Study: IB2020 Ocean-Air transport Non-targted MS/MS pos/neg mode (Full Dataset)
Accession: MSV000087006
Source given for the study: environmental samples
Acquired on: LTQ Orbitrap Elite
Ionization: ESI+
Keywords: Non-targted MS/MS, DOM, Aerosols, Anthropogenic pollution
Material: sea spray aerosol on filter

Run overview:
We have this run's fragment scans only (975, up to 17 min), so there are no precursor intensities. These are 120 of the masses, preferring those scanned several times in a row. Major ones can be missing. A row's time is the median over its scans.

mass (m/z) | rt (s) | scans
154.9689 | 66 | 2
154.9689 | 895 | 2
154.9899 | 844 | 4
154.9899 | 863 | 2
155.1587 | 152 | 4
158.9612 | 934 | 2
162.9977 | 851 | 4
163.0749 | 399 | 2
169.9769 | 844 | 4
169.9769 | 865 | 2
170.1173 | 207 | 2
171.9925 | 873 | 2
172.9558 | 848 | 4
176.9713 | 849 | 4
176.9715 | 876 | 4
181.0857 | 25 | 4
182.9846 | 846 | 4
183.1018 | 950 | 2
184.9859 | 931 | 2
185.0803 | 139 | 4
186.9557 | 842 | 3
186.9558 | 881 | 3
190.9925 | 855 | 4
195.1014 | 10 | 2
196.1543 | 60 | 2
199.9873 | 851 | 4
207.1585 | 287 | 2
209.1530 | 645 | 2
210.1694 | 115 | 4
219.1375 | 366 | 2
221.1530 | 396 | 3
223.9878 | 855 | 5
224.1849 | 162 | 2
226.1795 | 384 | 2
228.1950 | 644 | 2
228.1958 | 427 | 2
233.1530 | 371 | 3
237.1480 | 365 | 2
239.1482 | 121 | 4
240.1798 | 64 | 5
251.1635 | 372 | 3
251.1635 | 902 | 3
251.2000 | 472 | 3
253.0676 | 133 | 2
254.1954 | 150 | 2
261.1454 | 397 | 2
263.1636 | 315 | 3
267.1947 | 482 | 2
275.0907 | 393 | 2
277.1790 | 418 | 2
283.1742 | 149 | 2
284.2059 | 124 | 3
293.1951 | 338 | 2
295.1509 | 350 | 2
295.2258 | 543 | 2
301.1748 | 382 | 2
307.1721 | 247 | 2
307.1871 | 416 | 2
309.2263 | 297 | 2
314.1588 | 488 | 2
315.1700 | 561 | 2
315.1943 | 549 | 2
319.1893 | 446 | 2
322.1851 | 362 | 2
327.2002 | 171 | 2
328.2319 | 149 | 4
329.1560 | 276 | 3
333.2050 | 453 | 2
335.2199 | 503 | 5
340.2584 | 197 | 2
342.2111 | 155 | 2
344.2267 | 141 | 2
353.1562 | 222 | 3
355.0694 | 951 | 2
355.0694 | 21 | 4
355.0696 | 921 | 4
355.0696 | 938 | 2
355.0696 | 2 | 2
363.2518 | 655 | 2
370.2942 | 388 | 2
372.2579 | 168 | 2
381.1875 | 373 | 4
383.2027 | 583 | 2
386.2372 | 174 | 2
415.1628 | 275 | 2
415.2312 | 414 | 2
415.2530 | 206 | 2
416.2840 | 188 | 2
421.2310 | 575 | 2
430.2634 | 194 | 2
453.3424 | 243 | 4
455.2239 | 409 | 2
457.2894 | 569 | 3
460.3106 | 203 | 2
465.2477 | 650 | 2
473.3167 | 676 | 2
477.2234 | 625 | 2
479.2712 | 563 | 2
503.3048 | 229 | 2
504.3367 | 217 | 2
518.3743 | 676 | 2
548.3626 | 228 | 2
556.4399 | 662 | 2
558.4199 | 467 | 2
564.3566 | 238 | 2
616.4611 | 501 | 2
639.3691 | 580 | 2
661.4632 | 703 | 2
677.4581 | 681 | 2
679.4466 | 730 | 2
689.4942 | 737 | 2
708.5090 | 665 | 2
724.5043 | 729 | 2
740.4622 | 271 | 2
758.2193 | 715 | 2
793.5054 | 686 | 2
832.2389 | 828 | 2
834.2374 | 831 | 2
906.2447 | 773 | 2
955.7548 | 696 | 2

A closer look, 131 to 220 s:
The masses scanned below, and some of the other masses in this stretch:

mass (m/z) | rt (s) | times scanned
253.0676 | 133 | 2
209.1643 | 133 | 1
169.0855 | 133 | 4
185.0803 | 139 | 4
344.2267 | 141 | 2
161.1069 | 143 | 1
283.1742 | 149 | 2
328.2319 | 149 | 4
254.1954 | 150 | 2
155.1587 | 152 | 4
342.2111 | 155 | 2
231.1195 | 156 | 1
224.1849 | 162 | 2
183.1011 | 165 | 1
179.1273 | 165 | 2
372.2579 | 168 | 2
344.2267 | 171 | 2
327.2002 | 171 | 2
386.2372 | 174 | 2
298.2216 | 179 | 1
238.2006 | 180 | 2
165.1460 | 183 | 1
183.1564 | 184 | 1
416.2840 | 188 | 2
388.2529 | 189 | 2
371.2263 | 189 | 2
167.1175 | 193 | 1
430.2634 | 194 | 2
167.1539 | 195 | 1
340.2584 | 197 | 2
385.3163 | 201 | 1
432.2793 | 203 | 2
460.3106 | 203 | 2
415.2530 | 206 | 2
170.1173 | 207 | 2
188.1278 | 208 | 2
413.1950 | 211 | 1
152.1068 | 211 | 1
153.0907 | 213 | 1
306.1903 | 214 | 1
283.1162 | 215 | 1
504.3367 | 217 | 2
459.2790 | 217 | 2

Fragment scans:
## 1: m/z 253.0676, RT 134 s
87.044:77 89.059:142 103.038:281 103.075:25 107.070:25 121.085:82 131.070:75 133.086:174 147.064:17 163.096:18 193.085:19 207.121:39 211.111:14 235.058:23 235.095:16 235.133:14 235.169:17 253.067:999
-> Ion C10H14NaO6+, likely [M+Na]+ of C10H14O6; structure open. Confidence 0.83.
Annotated peaks: 87.044 = C4H7O2+; 89.059 = C4H9O2+; 103.038 = C4H7O3+; 103.075 = C5H11O2+; 107.070 = C4H11O3+; 131.070 = C6H11O3+; 133.086 = C6H13O3+; 147.064 = C6H11O4+; 253.067 = precursor

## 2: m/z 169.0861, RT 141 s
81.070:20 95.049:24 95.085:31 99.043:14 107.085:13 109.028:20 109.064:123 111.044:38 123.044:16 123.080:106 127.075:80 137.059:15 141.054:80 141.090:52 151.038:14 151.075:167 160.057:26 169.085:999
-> Ion C9H13O3+, likely [M+H]+ of C9H12O3; structure open. Confidence 0.82.
Chance of each structure for C9H12O3 [M+H]+: 3-methyl-2-(3-oxobutyl)-2H-furan-5-one, CC(=O)CCC1OC(=O)C=C1C: 0.13; 3,5-dimethyl-5-(2-oxopropyl)furan-2-one, CC(=O)CC1(C)C=C(C)C(=O)O1: 0.04; 8-oxaspiro[4.5]decane-7,9-dione, O=C1CC2(CCCC2)CC(=O)O1: 0.03; something else: 0.80
Annotated peaks: 81.070 = C6H9+ (loss of C3H4O3); 95.049 = C6H7O+ (loss of C3H6O2); 95.085 = C7H11+ (loss of C2H2O3); 99.043 = C5H7O2+ (loss of C4H6O); 107.085 = C8H11+ (loss of CH2O3); 109.028 = C6H5O2+ (loss of C3H8O); 109.064 = C7H9O+ (loss of C2H4O2); 111.044 = C6H7O2+ (loss of C3H6O); 123.044 = C7H7O2+ (loss of C2H6O); 123.080 = C8H11O+ (loss of CH2O2); 127.075 = C7H11O2+ (loss of C2H2O); 137.059 = C8H9O2+ (loss of CH4O); 141.054 = C7H9O3+ (loss of C2H4); 141.090 = C8H13O2+ (loss of CO); 151.075 = C9H11O2+ (loss of H2O); 169.085 = precursor

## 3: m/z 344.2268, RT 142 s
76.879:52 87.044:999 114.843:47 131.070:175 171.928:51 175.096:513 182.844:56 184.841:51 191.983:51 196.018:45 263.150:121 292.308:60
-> [M+NH4]+ of C14H30O8; best candidate, uncertain: heptaethylene glycol, OCCOCCOCCOCCOCCOCCOCCO. Confidence 0.65.
Chance of each structure for C14H30O8 [M+NH4]+: heptaethylene glycol, OCCOCCOCCOCCOCCOCCOCCO: 0.65; something else: 0.35
Annotated peaks: 87.044 = C4H7O2+; 131.070 = C6H11O3+; 175.096 = C8H15O4+

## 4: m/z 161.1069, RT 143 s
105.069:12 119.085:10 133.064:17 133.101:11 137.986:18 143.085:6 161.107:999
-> Tentative composition C10H13N2+.

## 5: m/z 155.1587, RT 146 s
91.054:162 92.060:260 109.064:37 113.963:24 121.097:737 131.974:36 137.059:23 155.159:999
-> Formula: undetermined. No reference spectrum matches.

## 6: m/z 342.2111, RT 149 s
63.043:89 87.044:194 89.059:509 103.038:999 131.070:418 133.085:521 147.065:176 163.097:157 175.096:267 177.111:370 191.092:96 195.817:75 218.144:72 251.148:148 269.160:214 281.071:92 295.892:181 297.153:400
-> Tentatively CCOC(=O)COCCOCCOCCOCCOCCO or a related isomer (C14H28O8, [M+NH4]+). Confidence 0.51.
Chance of each structure for C14H28O8 [M+NH4]+: CCOC(=O)COCCOCCOCCOCCOCCO: 0.42; something else: 0.58
Annotated peaks: 87.044 = C4H7O2+; 89.059 = C4H9O2+; 103.038 = C4H7O3+; 131.070 = C6H11O3+; 133.085 = C6H13O3+; 147.065 = C6H11O4+; 163.097 = C7H15O4+; 175.096 = C8H15O4+; 177.111 = C8H17O4+; 251.148 = C11H23O6+ (loss of C3H9NO2); 297.153 = C12H25O8+ (loss of C2H7N)

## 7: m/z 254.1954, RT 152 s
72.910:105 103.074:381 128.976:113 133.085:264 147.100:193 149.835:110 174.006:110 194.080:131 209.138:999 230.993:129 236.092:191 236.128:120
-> Ion C11H28NO5+, likely [M+NH4]+ of C11H24O5; structure open. Confidence 0.78. Likely class: Organooxygen compounds.
Chance of each structure for C11H24O5 [M+NH4]+: 1-[2-[2-(2-ethoxyethoxy)ethoxy]ethoxy]-2-methoxyethane, CCOCCOCCOCCOCCOC: 0.15; something else: 0.85
Annotated peaks: 103.074 = C5H11O2+; 133.085 = C6H13O3+; 209.138 = C9H21O5+ (loss of C2H7N)

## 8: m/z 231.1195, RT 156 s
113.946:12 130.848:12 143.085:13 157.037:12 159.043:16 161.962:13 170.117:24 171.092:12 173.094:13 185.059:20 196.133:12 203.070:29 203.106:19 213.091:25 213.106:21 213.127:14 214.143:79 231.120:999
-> The ion is C9H20NaO5+. This ion alone may not settle the call.

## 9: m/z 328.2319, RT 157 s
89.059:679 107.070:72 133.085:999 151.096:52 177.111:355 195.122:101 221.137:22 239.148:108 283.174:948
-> [M+NH4]+ of C14H30O7; best candidate, uncertain: CCOCCOCCOCCOCCOCCOCCO. Confidence 0.63. Likely class: Organooxygen compounds.
Chance of each structure for C14H30O7 [M+NH4]+: CCOCCOCCOCCOCCOCCOCCO: 0.63; something else: 0.37
Annotated peaks: 89.059 = C4H9O2+; 107.070 = C4H11O3+; 133.085 = C6H13O3+; 151.096 = C6H15O4+; 177.111 = C8H17O4+; 195.122 = C8H19O5+; 239.148 = C10H23O6+ (loss of C4H11NO); 283.174 = C12H27O7+ (loss of C2H7N)

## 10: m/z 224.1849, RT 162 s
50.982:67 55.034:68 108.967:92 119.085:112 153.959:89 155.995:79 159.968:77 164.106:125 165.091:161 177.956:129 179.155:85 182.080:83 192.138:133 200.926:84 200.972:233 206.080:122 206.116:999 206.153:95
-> Formula: undetermined. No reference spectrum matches.

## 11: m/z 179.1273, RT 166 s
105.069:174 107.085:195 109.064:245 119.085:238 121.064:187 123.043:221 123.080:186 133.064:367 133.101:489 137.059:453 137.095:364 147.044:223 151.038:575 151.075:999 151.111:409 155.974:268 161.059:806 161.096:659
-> The ion is C8H19O4+.

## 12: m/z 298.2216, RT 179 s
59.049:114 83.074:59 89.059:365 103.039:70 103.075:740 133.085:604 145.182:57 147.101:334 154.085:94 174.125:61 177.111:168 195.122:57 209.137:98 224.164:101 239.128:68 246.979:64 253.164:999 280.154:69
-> Tentative composition C13H32NO6+. Confidence 0.57.
Annotated peaks: 59.049 = C3H7O+; 89.059 = C4H9O2+; 103.039 = C4H7O3+; 103.075 = C5H11O2+; 133.085 = C6H13O3+; 147.101 = C7H15O3+; 154.085 = C8H12NO2+; 195.122 = C8H19O5+; 209.137 = C9H21O5+ (loss of C4H11NO); 253.164 = C11H25O6+ (loss of C2H7N)

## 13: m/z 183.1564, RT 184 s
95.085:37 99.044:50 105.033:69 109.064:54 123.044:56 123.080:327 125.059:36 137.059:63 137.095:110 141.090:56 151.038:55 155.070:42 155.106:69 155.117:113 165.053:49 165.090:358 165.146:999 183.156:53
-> Mass differences fit H2O to 165.146. Formula: undetermined. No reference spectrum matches.

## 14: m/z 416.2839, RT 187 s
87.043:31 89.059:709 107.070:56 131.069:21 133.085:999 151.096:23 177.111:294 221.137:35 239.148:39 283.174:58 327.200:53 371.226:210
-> Ion C18H42NO9+, likely [M+NH4]+ of C18H38O9; structure open. Confidence 0.84. Likely class: Organooxygen compounds.
Chance of each structure for C18H38O9 [M+NH4]+: 3,6,9,12,15,18,21,24-octaoxahexacosan-1-ol, CCOCCOCCOCCOCCOCCOCCOCCOCCO: 0.41; something else: 0.59
Annotated peaks: 89.059 = C4H9O2+; 107.070 = C4H11O3+; 133.085 = C6H13O3+; 177.111 = C8H17O4+; 283.174 = C12H27O7+; 327.200 = C14H31O8+ (loss of C4H11NO); 371.226 = C16H35O9+ (loss of C2H7N)

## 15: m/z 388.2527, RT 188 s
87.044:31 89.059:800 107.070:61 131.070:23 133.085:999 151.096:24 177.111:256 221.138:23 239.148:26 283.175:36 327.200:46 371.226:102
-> Octaethylene glycol, OCCOCCOCCOCCOCCOCCOCCOCCO; C16H34O9, [M+NH4]+. No standard was run. Confidence 0.90. Likely class: Organooxygen compounds.
Chance of each structure for C16H34O9 [M+NH4]+: Octaethylene glycol, OCCOCCOCCOCCOCCOCCOCCOCCO: 0.90; something else: 0.10
Annotated peaks: 89.059 = C4H9O2+; 107.070 = C4H11O3+; 133.085 = C6H13O3+; 177.111 = C8H17O4+; 327.200 = C14H31O8+ (loss of C2H7NO); 371.226 = C16H35O9+ (loss of NH3)

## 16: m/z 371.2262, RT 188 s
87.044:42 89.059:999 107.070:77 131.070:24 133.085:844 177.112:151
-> Comes out with scan 15, and together they fit one molecule, C16H34O9, as [M+NH4]+ there and [M+H]+ here. [M+H]+ of C16H34O9; best candidate, uncertain: Octaethylene glycol, OCCOCCOCCOCCOCCOCCOCCOCCO. Confidence 0.57. Likely class: Organooxygen compounds.
Chance of each structure for C16H34O9 [M+H]+: Octaethylene glycol, OCCOCCOCCOCCOCCOCCOCCOCCO: 0.57; something else: 0.43
Annotated peaks: 87.044 = C4H7O2+; 89.059 = C4H9O2+; 107.070 = C4H11O3+; 133.085 = C6H13O3+; 177.112 = C8H17O4+

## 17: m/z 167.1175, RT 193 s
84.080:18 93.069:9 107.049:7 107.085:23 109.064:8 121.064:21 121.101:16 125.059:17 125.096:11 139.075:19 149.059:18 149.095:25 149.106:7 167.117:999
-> Ion C9H15N2O+, likely [M+H]+ of C9H14N2O; structure open. Confidence 0.86.
Annotated peaks: 84.080 = C5H10N+ (loss of C4H5NO); 93.069 = C7H9+ (loss of C2H6N2O); 107.049 = C7H7O+ (loss of C2H8N2); 107.085 = C8H11+ (loss of CH4N2O); 109.064 = C7H9O+ (loss of C2H6N2); 121.064 = C8H9O+ (loss of CH6N2); 125.096 = C8H13O+ (loss of CH2N2); 149.106 = C9H13N2+ (loss of H2O); 167.117 = precursor

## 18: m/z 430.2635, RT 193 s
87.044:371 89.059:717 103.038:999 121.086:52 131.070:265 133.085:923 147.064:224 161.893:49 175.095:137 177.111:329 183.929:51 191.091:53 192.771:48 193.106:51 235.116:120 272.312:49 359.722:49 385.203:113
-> [M+NH4]+ of C18H36O10; best candidate, uncertain: CCOC(=O)COCCOCCOCCOCCOCCOCCOCCO. Confidence 0.68. Likely class: Carboxylic acids and derivatives.
Chance of each structure for C18H36O10 [M+NH4]+: CCOC(=O)COCCOCCOCCOCCOCCOCCOCCO: 0.68; COC(=O)CCOCCOCCOCCOCCOCCOCCOCCO: 0.05; something else: 0.27
Annotated peaks: 87.044 = C4H7O2+; 89.059 = C4H9O2+; 103.038 = C4H7O3+; 121.086 = C5H13O3+; 131.070 = C6H11O3+; 133.085 = C6H13O3+; 147.064 = C6H11O4+; 177.111 = C8H17O4+; 191.091 = C8H15O5+; 193.106 = C8H17O5+; 235.116 = C10H19O6+

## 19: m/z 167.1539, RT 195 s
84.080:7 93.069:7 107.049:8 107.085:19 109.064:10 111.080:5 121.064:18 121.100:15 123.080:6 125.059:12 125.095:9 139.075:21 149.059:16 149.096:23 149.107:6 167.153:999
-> The ion is C10H19N2+. A better scan would help confirm this.

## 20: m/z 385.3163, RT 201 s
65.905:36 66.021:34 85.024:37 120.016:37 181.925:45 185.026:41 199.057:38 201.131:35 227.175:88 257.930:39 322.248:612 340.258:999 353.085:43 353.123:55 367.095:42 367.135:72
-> Mass differences fit C2H7N to 340.258. Tentative formulas, best first: C20H41N4O3+, score 0.23. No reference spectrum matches.

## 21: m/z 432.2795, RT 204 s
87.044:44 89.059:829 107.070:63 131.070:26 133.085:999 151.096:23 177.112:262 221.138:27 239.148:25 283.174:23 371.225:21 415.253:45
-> Likely Nonaethylene glycol, OCCOCCOCCOCCOCCOCCOCCOCCOCCO (C18H38O10, [M+NH4]+). Confidence 0.88. Likely class: Organooxygen compounds.
Chance of each structure for C18H38O10 [M+NH4]+: Nonaethylene glycol, OCCOCCOCCOCCOCCOCCOCCOCCOCCO: 0.88; something else: 0.12
Annotated peaks: 87.044 = C4H7O2+; 89.059 = C4H9O2+; 107.070 = C4H11O3+; 133.085 = C6H13O3+; 177.112 = C8H17O4+; 415.253 = C18H39O10+ (loss of NH3)

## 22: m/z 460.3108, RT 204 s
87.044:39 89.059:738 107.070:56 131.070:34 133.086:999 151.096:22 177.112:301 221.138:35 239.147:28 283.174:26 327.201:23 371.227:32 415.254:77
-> [M+NH4]+ of C20H42O10; best candidate, uncertain: PEG-10EO, CCOCCOCCOCCOCCOCCOCCOCCOCCOCCO. Confidence 0.54. Likely class: Organooxygen compounds.
Chance of each structure for C20H42O10 [M+NH4]+: PEG-10EO, CCOCCOCCOCCOCCOCCOCCOCCOCCOCCO: 0.54; something else: 0.46
Annotated peaks: 89.059 = C4H9O2+; 107.070 = C4H11O3+; 133.086 = C6H13O3+; 177.112 = C8H17O4+

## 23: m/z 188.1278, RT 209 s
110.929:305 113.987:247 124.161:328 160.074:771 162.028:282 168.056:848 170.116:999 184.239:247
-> Tentative composition C9H18NO3+.

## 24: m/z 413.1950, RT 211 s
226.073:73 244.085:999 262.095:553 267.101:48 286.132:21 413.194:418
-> Formula: undetermined. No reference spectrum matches.

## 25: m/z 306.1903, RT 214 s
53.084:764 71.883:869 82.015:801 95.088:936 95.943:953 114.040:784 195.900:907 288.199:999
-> Tentative composition C14H28NO6+. A better scan would help confirm this.

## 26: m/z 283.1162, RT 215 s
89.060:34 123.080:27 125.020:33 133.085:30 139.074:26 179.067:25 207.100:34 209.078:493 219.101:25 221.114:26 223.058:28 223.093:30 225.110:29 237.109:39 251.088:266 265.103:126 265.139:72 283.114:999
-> Fragments with one fitting formula: 133.085 C6H13O3+, 123.080 C8H11O+, 89.060 C4H9O2+. Formula: undetermined. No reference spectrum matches.

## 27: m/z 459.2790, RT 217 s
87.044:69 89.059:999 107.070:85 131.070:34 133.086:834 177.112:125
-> Likely decaethylene glycol, OCCOCCOCCOCCOCCOCCOCCOCCOCCOCCO (C20H42O11, [M+H]+). Confidence 0.72. Likely class: Organooxygen compounds.
Chance of each structure for C20H42O11 [M+H]+: decaethylene glycol, OCCOCCOCCOCCOCCOCCOCCOCCOCCOCCO: 0.72; something else: 0.28
Annotated peaks: 87.044 = C4H7O2+; 89.059 = C4H9O2+; 107.070 = C4H11O3+; 133.086 = C6H13O3+; 177.112 = C8H17O4+

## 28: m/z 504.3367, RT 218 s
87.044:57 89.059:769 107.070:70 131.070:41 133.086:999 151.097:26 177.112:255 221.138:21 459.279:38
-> [M+NH4]+ of C22H46O11; best candidate, uncertain: CCOCCOCCOCCOCCOCCOCCOCCOCCOCCOCCO. Confidence 0.64. Likely class: Organooxygen compounds.
Chance of each structure for C22H46O11 [M+NH4]+: CCOCCOCCOCCOCCOCCOCCOCCOCCOCCOCCO: 0.64; OCCOCCOCCOCCOCCCCOCCOCCOCCOCCOCCO: 0.03; something else: 0.33
Annotated peaks: 87.044 = C4H7O2+; 89.059 = C4H9O2+; 107.070 = C4H11O3+; 131.070 = C6H11O3+; 133.086 = C6H13O3+; 177.112 = C8H17O4+

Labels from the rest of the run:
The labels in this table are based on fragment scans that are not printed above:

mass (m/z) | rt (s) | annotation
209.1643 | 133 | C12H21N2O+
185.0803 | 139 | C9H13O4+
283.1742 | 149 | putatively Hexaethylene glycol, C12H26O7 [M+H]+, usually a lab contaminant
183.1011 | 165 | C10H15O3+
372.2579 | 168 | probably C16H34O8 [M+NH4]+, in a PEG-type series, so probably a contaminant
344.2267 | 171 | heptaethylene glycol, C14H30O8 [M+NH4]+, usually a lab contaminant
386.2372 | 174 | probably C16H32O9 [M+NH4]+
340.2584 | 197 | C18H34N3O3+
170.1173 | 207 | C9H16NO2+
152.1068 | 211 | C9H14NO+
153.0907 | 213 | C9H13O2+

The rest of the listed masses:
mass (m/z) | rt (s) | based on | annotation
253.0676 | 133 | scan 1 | probably C10H14O6 [M+Na]+
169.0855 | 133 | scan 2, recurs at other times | probably C9H12O3 [M+H]+ (perhaps background, or a peak's tail)
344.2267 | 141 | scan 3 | tentatively heptaethylene glycol, C14H30O8 [M+NH4]+, usually a lab contaminant
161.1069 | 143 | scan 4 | tentatively C10H13N2+
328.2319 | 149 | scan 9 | tentatively CCOCCOCCOCCOCCOCCOCCO, C14H30O7 [M+NH4]+, usually a lab contaminant
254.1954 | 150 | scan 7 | probably C11H24O5 [M+NH4]+
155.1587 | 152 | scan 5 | unknown
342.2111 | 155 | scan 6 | tentatively CCOC(=O)COCCOCCOCCOCCOCCO or an isomer, C14H28O8 [M+NH4]+, usually a lab contaminant
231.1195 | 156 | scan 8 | probably C9H20NaO5+
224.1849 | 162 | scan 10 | unknown
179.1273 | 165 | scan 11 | probably C8H19O4+
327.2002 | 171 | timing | probably [M+H]+ of the molecule that gives 344.2267 (heptaethylene glycol), usually a lab contaminant
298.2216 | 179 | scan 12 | tentatively C13H32NO6+
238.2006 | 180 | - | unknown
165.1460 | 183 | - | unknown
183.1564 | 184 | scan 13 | unknown
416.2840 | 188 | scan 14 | probably C18H38O9 [M+NH4]+, in a PEG-type series, so probably a contaminant
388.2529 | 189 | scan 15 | Octaethylene glycol, C16H34O9 [M+NH4]+, usually a lab contaminant
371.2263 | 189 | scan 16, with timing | probably [M+H]+ of the molecule that gives 388.2529 (Octaethylene glycol), usually a lab contaminant
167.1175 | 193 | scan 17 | probably C9H14N2O [M+H]+
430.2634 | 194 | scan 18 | tentatively CCOC(=O)COCCOCCOCCOCCOCCOCCOCCO, C18H36O10 [M+NH4]+, usually a lab contaminant
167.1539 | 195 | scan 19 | probably C10H19N2+
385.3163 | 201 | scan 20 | unknown
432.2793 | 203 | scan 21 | likely Nonaethylene glycol, C18H38O10 [M+NH4]+, usually a lab contaminant
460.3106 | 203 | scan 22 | tentatively PEG-10EO, C20H42O10 [M+NH4]+, usually a lab contaminant
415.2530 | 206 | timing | probably [M+H]+ of the molecule that gives 432.2793 (likely Nonaethylene glycol), usually a lab contaminant
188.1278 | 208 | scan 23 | tentatively C9H18NO3+
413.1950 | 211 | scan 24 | unknown
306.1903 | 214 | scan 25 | tentatively C14H28NO6+
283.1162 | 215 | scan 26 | unknown
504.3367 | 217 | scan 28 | tentatively CCOCCOCCOCCOCCOCCOCCOCCOCCOCCOCCO, C22H46O11 [M+NH4]+, usually a lab contaminant
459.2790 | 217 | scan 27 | likely decaethylene glycol, C20H42O11 [M+H]+, usually a lab contaminant

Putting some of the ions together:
- At 171 s, 2 masses probably come from one molecule, heptaethylene glycol (C14H30O8), usually a lab contaminant: 344.2267 [M+NH4]+ and 327.2002 [M+H]+.
- At 189 s, 2 masses probably come from one molecule, Octaethylene glycol (C16H34O9), usually a lab contaminant: 388.2529 [M+NH4]+ and 371.2263 [M+H]+.
- At 203 s, 2 masses probably come from one molecule, likely Nonaethylene glycol (C18H38O10), usually a lab contaminant: 432.2793 [M+NH4]+ and 415.2530 [M+H]+.